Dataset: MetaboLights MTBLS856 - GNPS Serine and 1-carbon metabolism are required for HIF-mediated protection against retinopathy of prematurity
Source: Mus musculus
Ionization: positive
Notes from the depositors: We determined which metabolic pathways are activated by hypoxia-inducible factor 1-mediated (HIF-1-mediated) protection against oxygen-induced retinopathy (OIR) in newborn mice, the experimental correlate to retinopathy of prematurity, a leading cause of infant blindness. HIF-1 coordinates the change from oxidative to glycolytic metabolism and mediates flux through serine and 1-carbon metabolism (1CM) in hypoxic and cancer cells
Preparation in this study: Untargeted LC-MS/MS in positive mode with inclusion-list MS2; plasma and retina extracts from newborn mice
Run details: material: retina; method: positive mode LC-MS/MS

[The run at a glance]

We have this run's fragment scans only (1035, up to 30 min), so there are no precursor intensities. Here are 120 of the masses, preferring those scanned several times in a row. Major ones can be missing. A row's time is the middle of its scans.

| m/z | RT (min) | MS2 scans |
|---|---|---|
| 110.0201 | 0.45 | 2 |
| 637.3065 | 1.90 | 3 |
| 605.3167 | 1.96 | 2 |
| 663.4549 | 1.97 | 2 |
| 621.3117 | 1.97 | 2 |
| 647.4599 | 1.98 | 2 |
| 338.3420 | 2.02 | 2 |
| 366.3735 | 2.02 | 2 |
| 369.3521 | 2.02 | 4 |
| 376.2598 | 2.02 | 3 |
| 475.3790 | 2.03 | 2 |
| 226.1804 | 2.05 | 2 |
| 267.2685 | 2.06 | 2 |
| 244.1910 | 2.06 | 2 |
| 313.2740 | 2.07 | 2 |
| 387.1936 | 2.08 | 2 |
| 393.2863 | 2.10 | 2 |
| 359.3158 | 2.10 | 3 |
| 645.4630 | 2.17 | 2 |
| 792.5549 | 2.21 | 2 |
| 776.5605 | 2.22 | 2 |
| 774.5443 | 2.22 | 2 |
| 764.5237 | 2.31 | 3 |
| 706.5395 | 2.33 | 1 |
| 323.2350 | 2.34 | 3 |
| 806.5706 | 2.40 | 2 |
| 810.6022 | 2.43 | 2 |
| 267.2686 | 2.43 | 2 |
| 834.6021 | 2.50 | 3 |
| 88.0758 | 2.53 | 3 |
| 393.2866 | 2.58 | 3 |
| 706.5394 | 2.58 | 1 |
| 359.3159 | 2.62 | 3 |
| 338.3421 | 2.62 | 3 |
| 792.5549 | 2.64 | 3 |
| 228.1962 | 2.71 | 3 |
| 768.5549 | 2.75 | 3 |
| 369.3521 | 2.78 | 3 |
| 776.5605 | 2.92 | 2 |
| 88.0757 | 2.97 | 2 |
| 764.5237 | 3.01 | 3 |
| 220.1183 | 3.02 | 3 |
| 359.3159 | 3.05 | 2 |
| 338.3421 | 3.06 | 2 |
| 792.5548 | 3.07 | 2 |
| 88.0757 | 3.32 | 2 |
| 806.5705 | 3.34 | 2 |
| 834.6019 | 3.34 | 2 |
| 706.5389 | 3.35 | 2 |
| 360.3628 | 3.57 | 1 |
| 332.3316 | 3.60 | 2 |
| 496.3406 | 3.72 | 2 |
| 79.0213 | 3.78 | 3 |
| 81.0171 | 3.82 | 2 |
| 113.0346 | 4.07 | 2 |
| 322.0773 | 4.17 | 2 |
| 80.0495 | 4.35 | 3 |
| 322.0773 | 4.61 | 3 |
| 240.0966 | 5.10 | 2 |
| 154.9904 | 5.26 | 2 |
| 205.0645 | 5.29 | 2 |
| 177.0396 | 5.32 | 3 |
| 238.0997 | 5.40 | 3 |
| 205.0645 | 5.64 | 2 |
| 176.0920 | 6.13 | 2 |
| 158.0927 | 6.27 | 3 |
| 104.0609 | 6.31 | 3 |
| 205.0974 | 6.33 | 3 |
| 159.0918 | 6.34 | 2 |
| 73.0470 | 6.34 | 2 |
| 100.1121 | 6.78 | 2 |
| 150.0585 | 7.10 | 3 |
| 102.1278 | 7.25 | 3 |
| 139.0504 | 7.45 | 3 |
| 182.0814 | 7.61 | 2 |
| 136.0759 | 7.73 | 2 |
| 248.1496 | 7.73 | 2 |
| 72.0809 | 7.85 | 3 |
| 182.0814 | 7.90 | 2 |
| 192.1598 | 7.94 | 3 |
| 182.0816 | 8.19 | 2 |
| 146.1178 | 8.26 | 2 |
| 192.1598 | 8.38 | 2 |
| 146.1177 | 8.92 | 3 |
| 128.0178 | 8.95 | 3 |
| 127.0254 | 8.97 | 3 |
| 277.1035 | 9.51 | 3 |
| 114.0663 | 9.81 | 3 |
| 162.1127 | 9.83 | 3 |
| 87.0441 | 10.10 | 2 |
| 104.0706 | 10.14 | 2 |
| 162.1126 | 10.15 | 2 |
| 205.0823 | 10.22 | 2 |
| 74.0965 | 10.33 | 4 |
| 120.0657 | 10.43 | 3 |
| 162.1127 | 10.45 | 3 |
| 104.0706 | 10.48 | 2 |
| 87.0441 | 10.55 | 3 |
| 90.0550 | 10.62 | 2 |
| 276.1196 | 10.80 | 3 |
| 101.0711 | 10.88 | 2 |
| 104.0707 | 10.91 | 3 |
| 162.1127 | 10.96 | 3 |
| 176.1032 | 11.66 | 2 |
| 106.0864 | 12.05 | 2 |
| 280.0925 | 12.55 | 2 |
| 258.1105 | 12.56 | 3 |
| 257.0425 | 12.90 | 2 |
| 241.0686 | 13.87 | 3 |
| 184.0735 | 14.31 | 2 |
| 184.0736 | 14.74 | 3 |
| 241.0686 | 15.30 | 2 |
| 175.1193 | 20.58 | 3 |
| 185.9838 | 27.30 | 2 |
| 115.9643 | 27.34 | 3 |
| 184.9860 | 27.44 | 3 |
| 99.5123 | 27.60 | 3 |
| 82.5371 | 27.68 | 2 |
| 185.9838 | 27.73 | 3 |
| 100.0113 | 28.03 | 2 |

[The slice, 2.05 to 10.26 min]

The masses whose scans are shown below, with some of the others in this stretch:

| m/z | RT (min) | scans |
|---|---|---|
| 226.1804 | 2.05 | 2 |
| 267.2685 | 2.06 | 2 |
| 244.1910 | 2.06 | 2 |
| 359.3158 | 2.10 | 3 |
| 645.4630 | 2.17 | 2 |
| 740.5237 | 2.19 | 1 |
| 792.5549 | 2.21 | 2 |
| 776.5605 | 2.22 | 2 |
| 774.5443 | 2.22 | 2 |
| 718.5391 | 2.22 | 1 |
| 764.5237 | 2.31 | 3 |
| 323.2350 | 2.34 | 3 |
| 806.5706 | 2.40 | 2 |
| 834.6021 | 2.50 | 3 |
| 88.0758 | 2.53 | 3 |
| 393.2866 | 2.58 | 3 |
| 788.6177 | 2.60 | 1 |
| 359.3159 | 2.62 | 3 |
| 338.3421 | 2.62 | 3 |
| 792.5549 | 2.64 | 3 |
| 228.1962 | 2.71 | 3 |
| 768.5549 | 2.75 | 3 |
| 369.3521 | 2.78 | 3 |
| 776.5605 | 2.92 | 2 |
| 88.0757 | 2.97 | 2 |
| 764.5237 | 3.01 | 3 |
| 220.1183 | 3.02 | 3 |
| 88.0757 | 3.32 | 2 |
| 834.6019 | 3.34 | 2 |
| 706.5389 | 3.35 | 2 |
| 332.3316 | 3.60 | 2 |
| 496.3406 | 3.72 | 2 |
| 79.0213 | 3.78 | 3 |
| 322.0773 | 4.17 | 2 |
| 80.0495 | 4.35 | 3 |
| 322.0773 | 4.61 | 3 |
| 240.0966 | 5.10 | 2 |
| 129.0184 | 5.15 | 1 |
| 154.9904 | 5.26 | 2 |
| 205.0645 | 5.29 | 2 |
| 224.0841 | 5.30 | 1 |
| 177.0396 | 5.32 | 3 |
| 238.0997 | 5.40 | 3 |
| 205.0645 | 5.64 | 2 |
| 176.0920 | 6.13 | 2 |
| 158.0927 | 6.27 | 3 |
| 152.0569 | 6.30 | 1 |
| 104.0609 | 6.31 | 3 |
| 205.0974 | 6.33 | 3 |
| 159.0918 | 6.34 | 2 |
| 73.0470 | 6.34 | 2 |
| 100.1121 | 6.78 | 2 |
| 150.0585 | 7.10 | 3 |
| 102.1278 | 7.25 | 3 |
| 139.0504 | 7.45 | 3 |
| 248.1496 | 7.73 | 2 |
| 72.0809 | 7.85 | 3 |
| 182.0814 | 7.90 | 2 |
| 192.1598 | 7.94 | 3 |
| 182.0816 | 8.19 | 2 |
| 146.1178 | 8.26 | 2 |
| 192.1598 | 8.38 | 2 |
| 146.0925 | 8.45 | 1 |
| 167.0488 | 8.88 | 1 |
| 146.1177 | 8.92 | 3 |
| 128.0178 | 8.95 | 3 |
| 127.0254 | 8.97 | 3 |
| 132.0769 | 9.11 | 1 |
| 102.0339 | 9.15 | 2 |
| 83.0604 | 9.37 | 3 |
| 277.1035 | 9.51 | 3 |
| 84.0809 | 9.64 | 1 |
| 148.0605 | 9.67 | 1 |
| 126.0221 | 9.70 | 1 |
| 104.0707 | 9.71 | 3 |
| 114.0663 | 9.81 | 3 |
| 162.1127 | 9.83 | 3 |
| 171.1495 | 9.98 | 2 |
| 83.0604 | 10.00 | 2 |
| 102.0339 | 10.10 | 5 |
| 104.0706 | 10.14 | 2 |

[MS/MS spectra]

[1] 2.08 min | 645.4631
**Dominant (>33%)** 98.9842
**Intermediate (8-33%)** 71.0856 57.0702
Composition C32H71O8P2+; not identified further. (p = 0.96). Class: Organic phosphoric acids and derivatives.
Peaks: 57.0702 C4H9+; 71.0856 C5H11+; 98.9842 H4O4P+

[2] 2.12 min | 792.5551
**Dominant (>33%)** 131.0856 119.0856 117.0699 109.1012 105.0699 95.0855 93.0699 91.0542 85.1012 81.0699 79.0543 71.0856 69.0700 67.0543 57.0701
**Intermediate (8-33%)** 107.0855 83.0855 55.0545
Composition C45H79NO8P+; not identified further. (p = 0.99). Class: Glycerophospholipids.
Peaks: 55.0545 C4H7+; 57.0701 C4H9+; 67.0543 C5H7+; 69.0700 C5H9+; 71.0856 C5H11+; 79.0543 C6H7+; 81.0699 C6H9+; 83.0855 C6H11+; 85.1012 C6H13+; 91.0542 C7H7+; 93.0699 C7H9+; 95.0855 C7H11+; 105.0699 C8H9+; 107.0855 C8H11+; 109.1012 C8H13+; 117.0699 C9H9+; 119.0856 C9H11+; 131.0856 C10H11+

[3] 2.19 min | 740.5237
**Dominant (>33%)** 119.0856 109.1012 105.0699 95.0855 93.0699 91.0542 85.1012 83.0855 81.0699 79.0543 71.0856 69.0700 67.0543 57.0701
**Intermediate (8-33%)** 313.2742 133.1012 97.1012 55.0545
Composition C41H75NO8P+; not identified further. (p = 1.00). Class: Glycerophospholipids.
Peaks: 55.0545 C4H7+; 57.0701 C4H9+; 67.0543 C5H7+; 69.0700 C5H9+; 71.0856 C5H11+; 79.0543 C6H7+; 81.0699 C6H9+; 83.0855 C6H11+; 85.1012 C6H13+; 91.0542 C7H7+; 93.0699 C7H9+; 95.0855 C7H11+; 97.1012 C7H13+; 105.0699 C8H9+; 109.1012 C8H13+; 119.0856 C9H11+; 133.1012 C10H13+; 313.2742 C19H37O3+

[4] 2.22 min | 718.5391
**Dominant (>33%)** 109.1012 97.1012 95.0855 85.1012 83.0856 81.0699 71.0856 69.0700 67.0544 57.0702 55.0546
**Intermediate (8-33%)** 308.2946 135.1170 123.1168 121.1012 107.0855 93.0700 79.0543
[M+H]+ of PE 34:1, C39H76NO8P. (p = 0.95).
Peaks: 55.0546 C4H7+; 57.0702 C4H9+; 67.0544 C5H7+; 69.0700 C5H9+; 71.0856 C5H11+; 79.0543 C6H7+; 81.0699 C6H9+; 83.0856 C6H11+; 85.1012 C6H13+; 93.0700 C7H9+; 95.0855 C7H11+; 97.1012 C7H13+; 107.0855 C8H11+; 109.1012 C8H13+; 121.1012 C9H13+; 123.1168 C9H15+; 135.1170 C10H15+; 308.2946 C20H38NO+

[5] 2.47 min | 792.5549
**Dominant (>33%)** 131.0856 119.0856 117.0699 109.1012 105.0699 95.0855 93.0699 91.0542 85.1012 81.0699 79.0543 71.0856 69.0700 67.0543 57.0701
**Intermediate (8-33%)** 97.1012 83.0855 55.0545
Composition C45H79NO8P+; not identified further. (p = 0.99). Class: Glycerophospholipids.
Peaks: 55.0545 C4H7+; 57.0701 C4H9+; 67.0543 C5H7+; 69.0700 C5H9+; 71.0856 C5H11+; 79.0543 C6H7+; 81.0699 C6H9+; 83.0855 C6H11+; 85.1012 C6H13+; 91.0542 C7H7+; 93.0699 C7H9+; 95.0855 C7H11+; 97.1012 C7H13+; 105.0699 C8H9+; 109.1012 C8H13+; 117.0699 C9H9+; 119.0856 C9H11+; 131.0856 C10H11+

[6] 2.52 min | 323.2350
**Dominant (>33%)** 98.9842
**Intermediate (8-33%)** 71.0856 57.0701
Ion C16H36O4P+, likely [M+H]+ of C16H35O4P; structure open. (p = 1.00). Class: Organic phosphoric acids and derivatives.
Peaks: 57.0701 C4H9+; 71.0856 C5H11+; 98.9842 H4O4P+

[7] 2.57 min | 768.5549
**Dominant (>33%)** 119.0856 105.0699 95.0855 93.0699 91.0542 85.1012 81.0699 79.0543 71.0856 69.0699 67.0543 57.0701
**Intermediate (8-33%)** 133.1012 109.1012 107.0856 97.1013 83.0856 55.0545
[M+H]+ of PE 38:4, C43H78NO8P. (p = 0.93).
Peaks: 55.0545 C4H7+; 57.0701 C4H9+; 67.0543 C5H7+; 69.0699 C5H9+; 71.0856 C5H11+; 79.0543 C6H7+; 81.0699 C6H9+; 83.0856 C6H11+; 85.1012 C6H13+; 91.0542 C7H7+; 93.0699 C7H9+; 95.0855 C7H11+; 97.1013 C7H13+; 105.0699 C8H9+; 107.0856 C8H11+; 109.1012 C8H13+; 119.0856 C9H11+; 133.1012 C10H13+

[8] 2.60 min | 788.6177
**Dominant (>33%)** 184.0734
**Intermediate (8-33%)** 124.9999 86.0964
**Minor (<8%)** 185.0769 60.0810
Lipid: PC 36:1 (C44H86NO8P, [M+H]+).
Peaks: 60.0810 C3H10N+; 86.0964 C5H12N+; 124.9999 C2H6O4P+; 184.0734 C5H15NO4P+

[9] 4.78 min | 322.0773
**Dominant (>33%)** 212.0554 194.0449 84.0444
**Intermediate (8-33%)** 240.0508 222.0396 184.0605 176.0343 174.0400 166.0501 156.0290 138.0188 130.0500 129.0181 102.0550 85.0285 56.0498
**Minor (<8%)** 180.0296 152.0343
Ion C11H16NO10+, likely [M+H]+ of C11H15NO10; structure open. (p = 1.00). Class: Carboxylic acids and derivatives.
Peaks: 56.0498 C3H6N+; 84.0444 C4H6NO+; 85.0285 C4H5O2+; 102.0550 C4H8NO2+; 129.0181 C5H5O4+; 130.0500 C5H8NO3+; 138.0188 C6H4NO3+; 152.0343 C7H6NO3+; 156.0290 C6H6NO4+; 166.0501 C8H8NO3+; 174.0400 C6H8NO5+; 176.0343 C9H6NO3+; 180.0296 C8H6NO4+; 184.0605 C8H10NO4+; 194.0449 C9H8NO4+; 212.0554 C9H10NO5+; 222.0396 C10H8NO5+; 240.0508 C10H10NO6+

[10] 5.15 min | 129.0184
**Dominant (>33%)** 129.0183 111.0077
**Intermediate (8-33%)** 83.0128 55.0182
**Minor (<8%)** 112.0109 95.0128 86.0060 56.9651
Composition C5H5O4+; not identified further. Possibly formed in the source. (p = 1.00).
Peaks: 55.0182 C3H3O+ (loss of C2H2O3); 83.0128 C4H3O2+ (loss of CH2O2); 111.0077 C5H3O3+ (loss of H2O); 129.0183 C5H5O4+ (precursor)

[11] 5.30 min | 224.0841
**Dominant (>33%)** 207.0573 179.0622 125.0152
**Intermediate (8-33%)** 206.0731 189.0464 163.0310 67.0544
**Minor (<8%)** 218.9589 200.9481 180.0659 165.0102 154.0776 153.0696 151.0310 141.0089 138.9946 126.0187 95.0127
Composition C12H15ClNO+; not identified further. (p = 1.00). Class: Benzene and substituted derivatives.
Peaks: 67.0544 C5H7+; 125.0152 C7H6Cl+ (loss of C5H9NO); 151.0310 C9H8Cl+ (loss of C3H7NO); 163.0310 C10H8Cl+ (loss of C2H7NO); 165.0102 C9H6ClO+ (loss of C3H9N); 179.0622 C11H12Cl+ (loss of CH3NO); 189.0464 C12H10Cl+ (loss of H2O + NH3); 206.0731 C12H13ClN+ (loss of H2O); 207.0573 C12H12ClO+ (loss of NH3)

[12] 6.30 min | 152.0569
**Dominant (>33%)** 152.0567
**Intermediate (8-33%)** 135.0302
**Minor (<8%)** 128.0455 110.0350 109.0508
Composition C5H6N5O+; not identified further. (p = 1.00). Class: Imidazopyrimidines.
Peaks: 109.0508 C4H5N4+ (loss of HNCO); 110.0350 C4H4N3O+ (loss of CH2N2); 135.0302 C5H3N4O+ (loss of NH3); 152.0567 C5H6N5O+ (precursor)

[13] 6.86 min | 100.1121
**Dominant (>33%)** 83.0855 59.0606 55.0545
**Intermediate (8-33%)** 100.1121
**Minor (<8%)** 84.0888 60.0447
Composition C6H14N+; not identified further. (p = 1.00). Class: Organonitrogen compounds.
Peaks: 55.0545 C4H7+ (loss of C2H7N); 83.0855 C6H11+ (loss of NH3); 100.1121 C6H14N+ (precursor)

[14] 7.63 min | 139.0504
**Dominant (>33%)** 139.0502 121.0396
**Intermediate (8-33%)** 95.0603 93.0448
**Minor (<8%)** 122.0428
[M+H]+ of C6H6N2O2, probably Urocanic acid, O=C(O)C=Cc1cnc[nH]1. (p = 0.81). Class: Azoles.
Peaks: 93.0448 C5H5N2+ (loss of CH2O2); 95.0603 C5H7N2+ (loss of CO2); 121.0396 C6H5N2O+ (loss of H2O); 139.0502 C6H7N2O2+ (precursor)
Candidates for C6H6N2O2 [M+H]+, with the chance of each: Urocanic acid, O=C(O)C=Cc1cnc[nH]1 (81%); something else (19%)

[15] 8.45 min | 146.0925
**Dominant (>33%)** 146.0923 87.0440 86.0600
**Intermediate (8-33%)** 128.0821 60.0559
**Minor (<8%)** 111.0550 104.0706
C5H11N3O2, seen as [M+H]+. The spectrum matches 4-guanidinobutanoic acid, N=C(N)NCCCC(=O)O (MSI level 2). No standard was run, so an isomer is possible. (Organic acids and derivatives > Carboxylic acids and derivatives).
Peaks: 86.0600 C4H8NO+ (loss of CH4N2O); 87.0440 C4H7O2+ (loss of CH5N3); 104.0706 C4H10NO2+ (loss of CH2N2); 111.0550 C5H7N2O+ (loss of H2O + NH3); 128.0821 C5H10N3O+ (loss of H2O); 146.0923 C5H12N3O2+ (precursor)

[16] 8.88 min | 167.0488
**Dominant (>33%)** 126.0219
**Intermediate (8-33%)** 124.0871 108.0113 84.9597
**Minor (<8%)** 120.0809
Composition C4H11N2O3S+; not identified further. (p = 0.93). Class: Organic sulfonic acids and derivatives.
Peaks: 108.0113 C2H6NO2S+ (loss of C2H5NO); 126.0219 C2H8NO3S+ (loss of C2H3N)

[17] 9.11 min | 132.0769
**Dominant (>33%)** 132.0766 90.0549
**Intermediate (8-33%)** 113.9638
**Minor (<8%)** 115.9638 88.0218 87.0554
Ion C4H10N3O2+, likely [M+H]+ of C4H9N3O2; structure open. (p = 0.98). Class: Carboxylic acids and derivatives.
Peaks: 90.0549 C3H8NO2+ (loss of CH2N2); 132.0766 C4H10N3O2+ (precursor)
Candidates for C4H9N3O2 [M+H]+, with the chance of each: Creatine, CN(CC(=O)O)C(=N)N (44%); something else (56%)

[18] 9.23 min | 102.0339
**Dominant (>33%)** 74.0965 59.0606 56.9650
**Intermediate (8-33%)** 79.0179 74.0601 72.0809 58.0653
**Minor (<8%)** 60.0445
Unassigned.

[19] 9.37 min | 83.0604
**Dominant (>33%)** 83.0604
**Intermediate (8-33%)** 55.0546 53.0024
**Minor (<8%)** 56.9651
Ion C4H7N2+, likely [M+H]+ of C4H6N2; structure open.

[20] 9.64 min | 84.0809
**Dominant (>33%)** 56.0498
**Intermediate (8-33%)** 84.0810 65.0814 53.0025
Ion C5H10N+, likely [M+H]+ of C5H9N; structure open. (p = 0.96).
Peaks: 56.0498 C3H6N+ (loss of C2H4); 84.0810 C5H10N+ (precursor)
Candidates for C5H9N [M+H]+, with the chance of each: 2-Methylbutyronitrile, CCC(C)C#N (11%); 1-methyl-1-azaspiro[2.2]pentane, CN1CC12CC2 (3%); something else (86%)

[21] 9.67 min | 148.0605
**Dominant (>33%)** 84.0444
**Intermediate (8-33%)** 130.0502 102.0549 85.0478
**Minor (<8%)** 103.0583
Composition C5H10NO4+; not identified further. (p = 1.00). Class: Carboxylic acids and derivatives.
Peaks: 84.0444 C4H6NO+ (loss of CH2O2 + H2O); 102.0549 C4H8NO2+ (loss of CH2O2); 130.0502 C5H8NO3+ (loss of H2O)

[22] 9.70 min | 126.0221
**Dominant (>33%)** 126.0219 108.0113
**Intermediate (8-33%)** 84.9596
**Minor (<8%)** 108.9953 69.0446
Likely Taurine, NCCS(=O)(=O)O or a close isomer (C2H7NO3S, [M+H]+). (p = 0.77). Class: Organic sulfonic acids and derivatives.
Peaks: 108.0113 C2H6NO2S+ (loss of H2O); 108.9953 C2H5O3S+ (loss of NH3); 126.0219 C2H8NO3S+ (precursor)
Candidates for C2H7NO3S [M+H]+, with the chance of each: Taurine, NCCS(=O)(=O)O (38%); something else (62%)

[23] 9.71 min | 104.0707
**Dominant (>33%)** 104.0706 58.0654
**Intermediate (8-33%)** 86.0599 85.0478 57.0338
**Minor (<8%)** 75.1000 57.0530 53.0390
[M+H]+ of C4H9NO2; best candidate, uncertain: 3-aminoisobutanoic acid, CC(CN)C(=O)O. (p = 0.69).
Peaks: 57.0338 C3H5O+ (loss of CH5NO); 58.0654 C3H8N+ (loss of CH2O2); 86.0599 C4H8NO+ (loss of H2O); 104.0706 C4H10NO2+ (precursor)
Candidates for C4H9NO2 [M+H]+, with the chance of each: 3-aminoisobutanoic acid, CC(CN)C(=O)O (69%); something else (31%)

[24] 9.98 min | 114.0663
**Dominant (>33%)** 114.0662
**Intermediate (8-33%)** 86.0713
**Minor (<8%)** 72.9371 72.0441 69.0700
Ion C4H8N3O+, likely [M+H]+ of C4H7N3O; structure open. (p = 0.86).
Peaks: 72.0441 C3H6NO+ (loss of CH2N2); 86.0713 C3H8N3+ (loss of CO); 114.0662 C4H8N3O+ (precursor)

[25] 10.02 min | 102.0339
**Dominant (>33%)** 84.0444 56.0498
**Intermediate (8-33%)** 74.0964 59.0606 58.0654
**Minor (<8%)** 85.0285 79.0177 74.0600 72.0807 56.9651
No confident match or formula.

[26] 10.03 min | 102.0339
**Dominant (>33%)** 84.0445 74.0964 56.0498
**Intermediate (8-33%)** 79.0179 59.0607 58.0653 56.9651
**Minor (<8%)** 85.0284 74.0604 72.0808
No annotation.

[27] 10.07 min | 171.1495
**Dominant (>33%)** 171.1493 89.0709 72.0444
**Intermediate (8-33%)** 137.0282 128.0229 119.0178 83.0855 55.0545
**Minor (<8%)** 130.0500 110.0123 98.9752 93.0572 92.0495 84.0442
Ion C9H19N2O+, likely [M+H]+ of C9H18N2O; structure open. (p = 0.87).
Peaks: 55.0545 C4H7+; 72.0444 C3H6NO+ (loss of C6H13N); 83.0855 C6H11+ (loss of C3H8N2O); 89.0709 C3H9N2O+ (loss of C6H10); 92.0495 C6H6N+; 171.1493 C9H19N2O+ (precursor)
Candidates for C9H18N2O [M+H]+, with the chance of each: 3-Cyclohexyl-1,1-dimethylurea, CN(C)C(=O)NC1CCCCC1 (27%); something else (73%)

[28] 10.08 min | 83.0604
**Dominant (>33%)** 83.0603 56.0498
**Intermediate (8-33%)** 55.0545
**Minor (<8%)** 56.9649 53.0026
Ion C4H7N2+, likely [M+H]+ of C4H6N2; structure open. (p = 0.99). Class: Azoles.
Peaks: 56.0498 C3H6N+ (loss of HCN); 83.0603 C4H7N2+ (precursor)
Candidates for C4H6N2 [M+H]+, with the chance of each: Fomepizole, Cc1cn[nH]c1 (47%); 4-methylimidazole, Cc1cnc[nH]1 (6%); 1-Methylimidazole, Cn1ccnc1 (5%); something else (42%)

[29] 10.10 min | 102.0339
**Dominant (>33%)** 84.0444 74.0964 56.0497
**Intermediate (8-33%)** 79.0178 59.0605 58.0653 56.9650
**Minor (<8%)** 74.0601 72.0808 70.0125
No annotation.

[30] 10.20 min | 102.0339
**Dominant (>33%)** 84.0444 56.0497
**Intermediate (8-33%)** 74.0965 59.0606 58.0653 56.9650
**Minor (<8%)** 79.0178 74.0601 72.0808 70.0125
Unknown.

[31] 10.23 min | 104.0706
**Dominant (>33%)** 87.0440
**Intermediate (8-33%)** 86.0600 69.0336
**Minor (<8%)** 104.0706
[M+H]+ of C4H9NO2, probably gamma-Aminobutyric acid, NCCCC(=O)O. (p = 0.75).
Peaks: 69.0336 C4H5O+ (loss of H2O + NH3); 86.0600 C4H8NO+ (loss of H2O); 87.0440 C4H7O2+ (loss of NH3); 104.0706 C4H10NO2+ (precursor)
Candidates for C4H9NO2 [M+H]+, with the chance of each: gamma-Aminobutyric acid, NCCCC(=O)O (75%); something else (25%)

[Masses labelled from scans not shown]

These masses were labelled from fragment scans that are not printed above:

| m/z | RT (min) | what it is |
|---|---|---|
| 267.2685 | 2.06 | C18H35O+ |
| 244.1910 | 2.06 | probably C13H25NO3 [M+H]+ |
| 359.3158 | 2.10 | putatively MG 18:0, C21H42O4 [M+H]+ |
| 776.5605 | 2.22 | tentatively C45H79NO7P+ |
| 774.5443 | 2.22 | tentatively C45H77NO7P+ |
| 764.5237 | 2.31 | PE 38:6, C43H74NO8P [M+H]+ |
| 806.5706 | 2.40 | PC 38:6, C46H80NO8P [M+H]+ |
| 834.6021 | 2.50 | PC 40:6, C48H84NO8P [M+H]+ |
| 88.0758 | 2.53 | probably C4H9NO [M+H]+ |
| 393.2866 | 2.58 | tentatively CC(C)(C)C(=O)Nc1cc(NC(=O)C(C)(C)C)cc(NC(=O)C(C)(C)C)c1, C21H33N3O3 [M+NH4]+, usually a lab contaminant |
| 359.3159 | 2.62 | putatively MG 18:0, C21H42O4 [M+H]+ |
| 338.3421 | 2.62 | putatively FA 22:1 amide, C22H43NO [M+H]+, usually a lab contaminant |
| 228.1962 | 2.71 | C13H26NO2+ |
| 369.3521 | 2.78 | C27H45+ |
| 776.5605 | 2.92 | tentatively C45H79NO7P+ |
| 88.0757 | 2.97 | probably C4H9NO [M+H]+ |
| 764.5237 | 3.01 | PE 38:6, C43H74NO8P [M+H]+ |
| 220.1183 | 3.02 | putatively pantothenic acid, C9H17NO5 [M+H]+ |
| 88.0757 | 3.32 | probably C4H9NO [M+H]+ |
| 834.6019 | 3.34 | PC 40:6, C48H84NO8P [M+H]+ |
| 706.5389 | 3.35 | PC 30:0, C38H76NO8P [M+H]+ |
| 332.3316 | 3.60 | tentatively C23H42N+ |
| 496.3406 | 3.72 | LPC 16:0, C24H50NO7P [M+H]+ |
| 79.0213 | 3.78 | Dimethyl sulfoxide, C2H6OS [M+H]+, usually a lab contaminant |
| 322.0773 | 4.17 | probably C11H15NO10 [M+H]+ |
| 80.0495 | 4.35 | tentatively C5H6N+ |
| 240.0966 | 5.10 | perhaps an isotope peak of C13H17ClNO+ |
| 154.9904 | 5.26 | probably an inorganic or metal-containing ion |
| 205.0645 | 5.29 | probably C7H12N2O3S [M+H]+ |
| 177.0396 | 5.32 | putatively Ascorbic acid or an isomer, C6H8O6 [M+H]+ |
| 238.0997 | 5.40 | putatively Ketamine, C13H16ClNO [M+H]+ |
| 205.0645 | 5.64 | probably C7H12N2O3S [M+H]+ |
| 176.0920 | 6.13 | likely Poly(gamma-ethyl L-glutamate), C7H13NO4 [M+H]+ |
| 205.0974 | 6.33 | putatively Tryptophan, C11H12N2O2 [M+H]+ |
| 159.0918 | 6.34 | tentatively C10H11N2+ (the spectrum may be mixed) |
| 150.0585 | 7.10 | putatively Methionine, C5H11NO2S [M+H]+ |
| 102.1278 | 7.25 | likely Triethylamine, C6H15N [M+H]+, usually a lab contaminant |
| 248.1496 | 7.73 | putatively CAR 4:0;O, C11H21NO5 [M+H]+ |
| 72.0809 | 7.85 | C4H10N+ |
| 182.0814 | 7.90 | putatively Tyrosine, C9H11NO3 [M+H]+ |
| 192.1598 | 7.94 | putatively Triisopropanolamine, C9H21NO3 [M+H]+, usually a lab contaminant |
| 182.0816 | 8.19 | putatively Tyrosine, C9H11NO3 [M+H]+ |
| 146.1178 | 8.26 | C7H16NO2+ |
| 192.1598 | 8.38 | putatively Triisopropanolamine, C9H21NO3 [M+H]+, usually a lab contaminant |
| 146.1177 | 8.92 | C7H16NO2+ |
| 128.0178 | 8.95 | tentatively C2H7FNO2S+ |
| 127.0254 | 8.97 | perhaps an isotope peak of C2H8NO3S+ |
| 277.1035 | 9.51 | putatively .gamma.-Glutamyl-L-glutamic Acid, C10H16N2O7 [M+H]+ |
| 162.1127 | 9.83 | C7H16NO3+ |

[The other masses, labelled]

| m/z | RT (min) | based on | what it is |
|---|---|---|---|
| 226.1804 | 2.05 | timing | probably [M+H-H2O]+ of the molecule that gives 244.1910 (C13H25NO3) |
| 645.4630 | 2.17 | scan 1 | C32H71O8P2+ |
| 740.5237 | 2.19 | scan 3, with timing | C41H75NO8P+, though it may just be [M+Na]+ of the molecule that gives 718.5391 (PE 34:1) |
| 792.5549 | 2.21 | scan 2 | C45H79NO8P+ |
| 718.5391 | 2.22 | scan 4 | PE 34:1, C39H76NO8P [M+H]+ |
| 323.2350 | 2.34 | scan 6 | probably C16H35O4P [M+H]+ |
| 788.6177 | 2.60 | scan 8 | PC 36:1, C44H86NO8P [M+H]+ |
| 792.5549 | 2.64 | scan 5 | C45H79NO8P+ |
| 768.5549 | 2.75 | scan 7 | PE 38:4, C43H78NO8P [M+H]+ |
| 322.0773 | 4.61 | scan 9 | probably C11H15NO10 [M+H]+ |
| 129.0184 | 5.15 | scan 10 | C5H5O4+ |
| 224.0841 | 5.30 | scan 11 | C12H15ClNO+ |
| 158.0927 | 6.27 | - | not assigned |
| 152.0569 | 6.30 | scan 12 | C5H6N5O+ |
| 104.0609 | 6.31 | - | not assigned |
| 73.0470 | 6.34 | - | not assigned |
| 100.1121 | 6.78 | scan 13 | C6H14N+ |
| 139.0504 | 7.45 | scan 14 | likely Urocanic acid, C6H6N2O2 [M+H]+ |
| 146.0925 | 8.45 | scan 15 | putatively 4-guanidinobutanoic acid, C5H11N3O2 [M+H]+ |
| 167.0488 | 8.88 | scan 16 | C4H11N2O3S+ |
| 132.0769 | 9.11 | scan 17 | probably C4H9N3O2 [M+H]+ |
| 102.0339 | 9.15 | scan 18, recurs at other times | not assigned (perhaps background, or a peak's tail) |
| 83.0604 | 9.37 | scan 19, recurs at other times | probably C4H6N2 [M+H]+ (perhaps background, or a peak's tail) |
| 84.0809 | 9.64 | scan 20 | probably C5H9N [M+H]+ |
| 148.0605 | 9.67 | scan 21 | C5H10NO4+ |
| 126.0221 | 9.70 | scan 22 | likely Taurine or an isomer, C2H7NO3S [M+H]+ |
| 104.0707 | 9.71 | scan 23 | tentatively 3-aminoisobutanoic acid, C4H9NO2 [M+H]+ |
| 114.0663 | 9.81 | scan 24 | probably C4H7N3O [M+H]+ |
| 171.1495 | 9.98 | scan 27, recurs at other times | probably C9H18N2O [M+H]+ (perhaps background, or a peak's tail) |
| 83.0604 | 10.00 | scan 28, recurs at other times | probably C4H6N2 [M+H]+ (perhaps background, or a peak's tail) |
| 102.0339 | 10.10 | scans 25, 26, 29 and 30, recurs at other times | not assigned (perhaps background, or a peak's tail) |
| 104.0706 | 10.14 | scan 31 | likely gamma-Aminobutyric acid, C4H9NO2 [M+H]+ |

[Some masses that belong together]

- At 2.06 min, 2 masses probably come from one molecule, C13H25NO3: 244.1910 [M+H]+ and 226.1804 [M+H-H2O]+.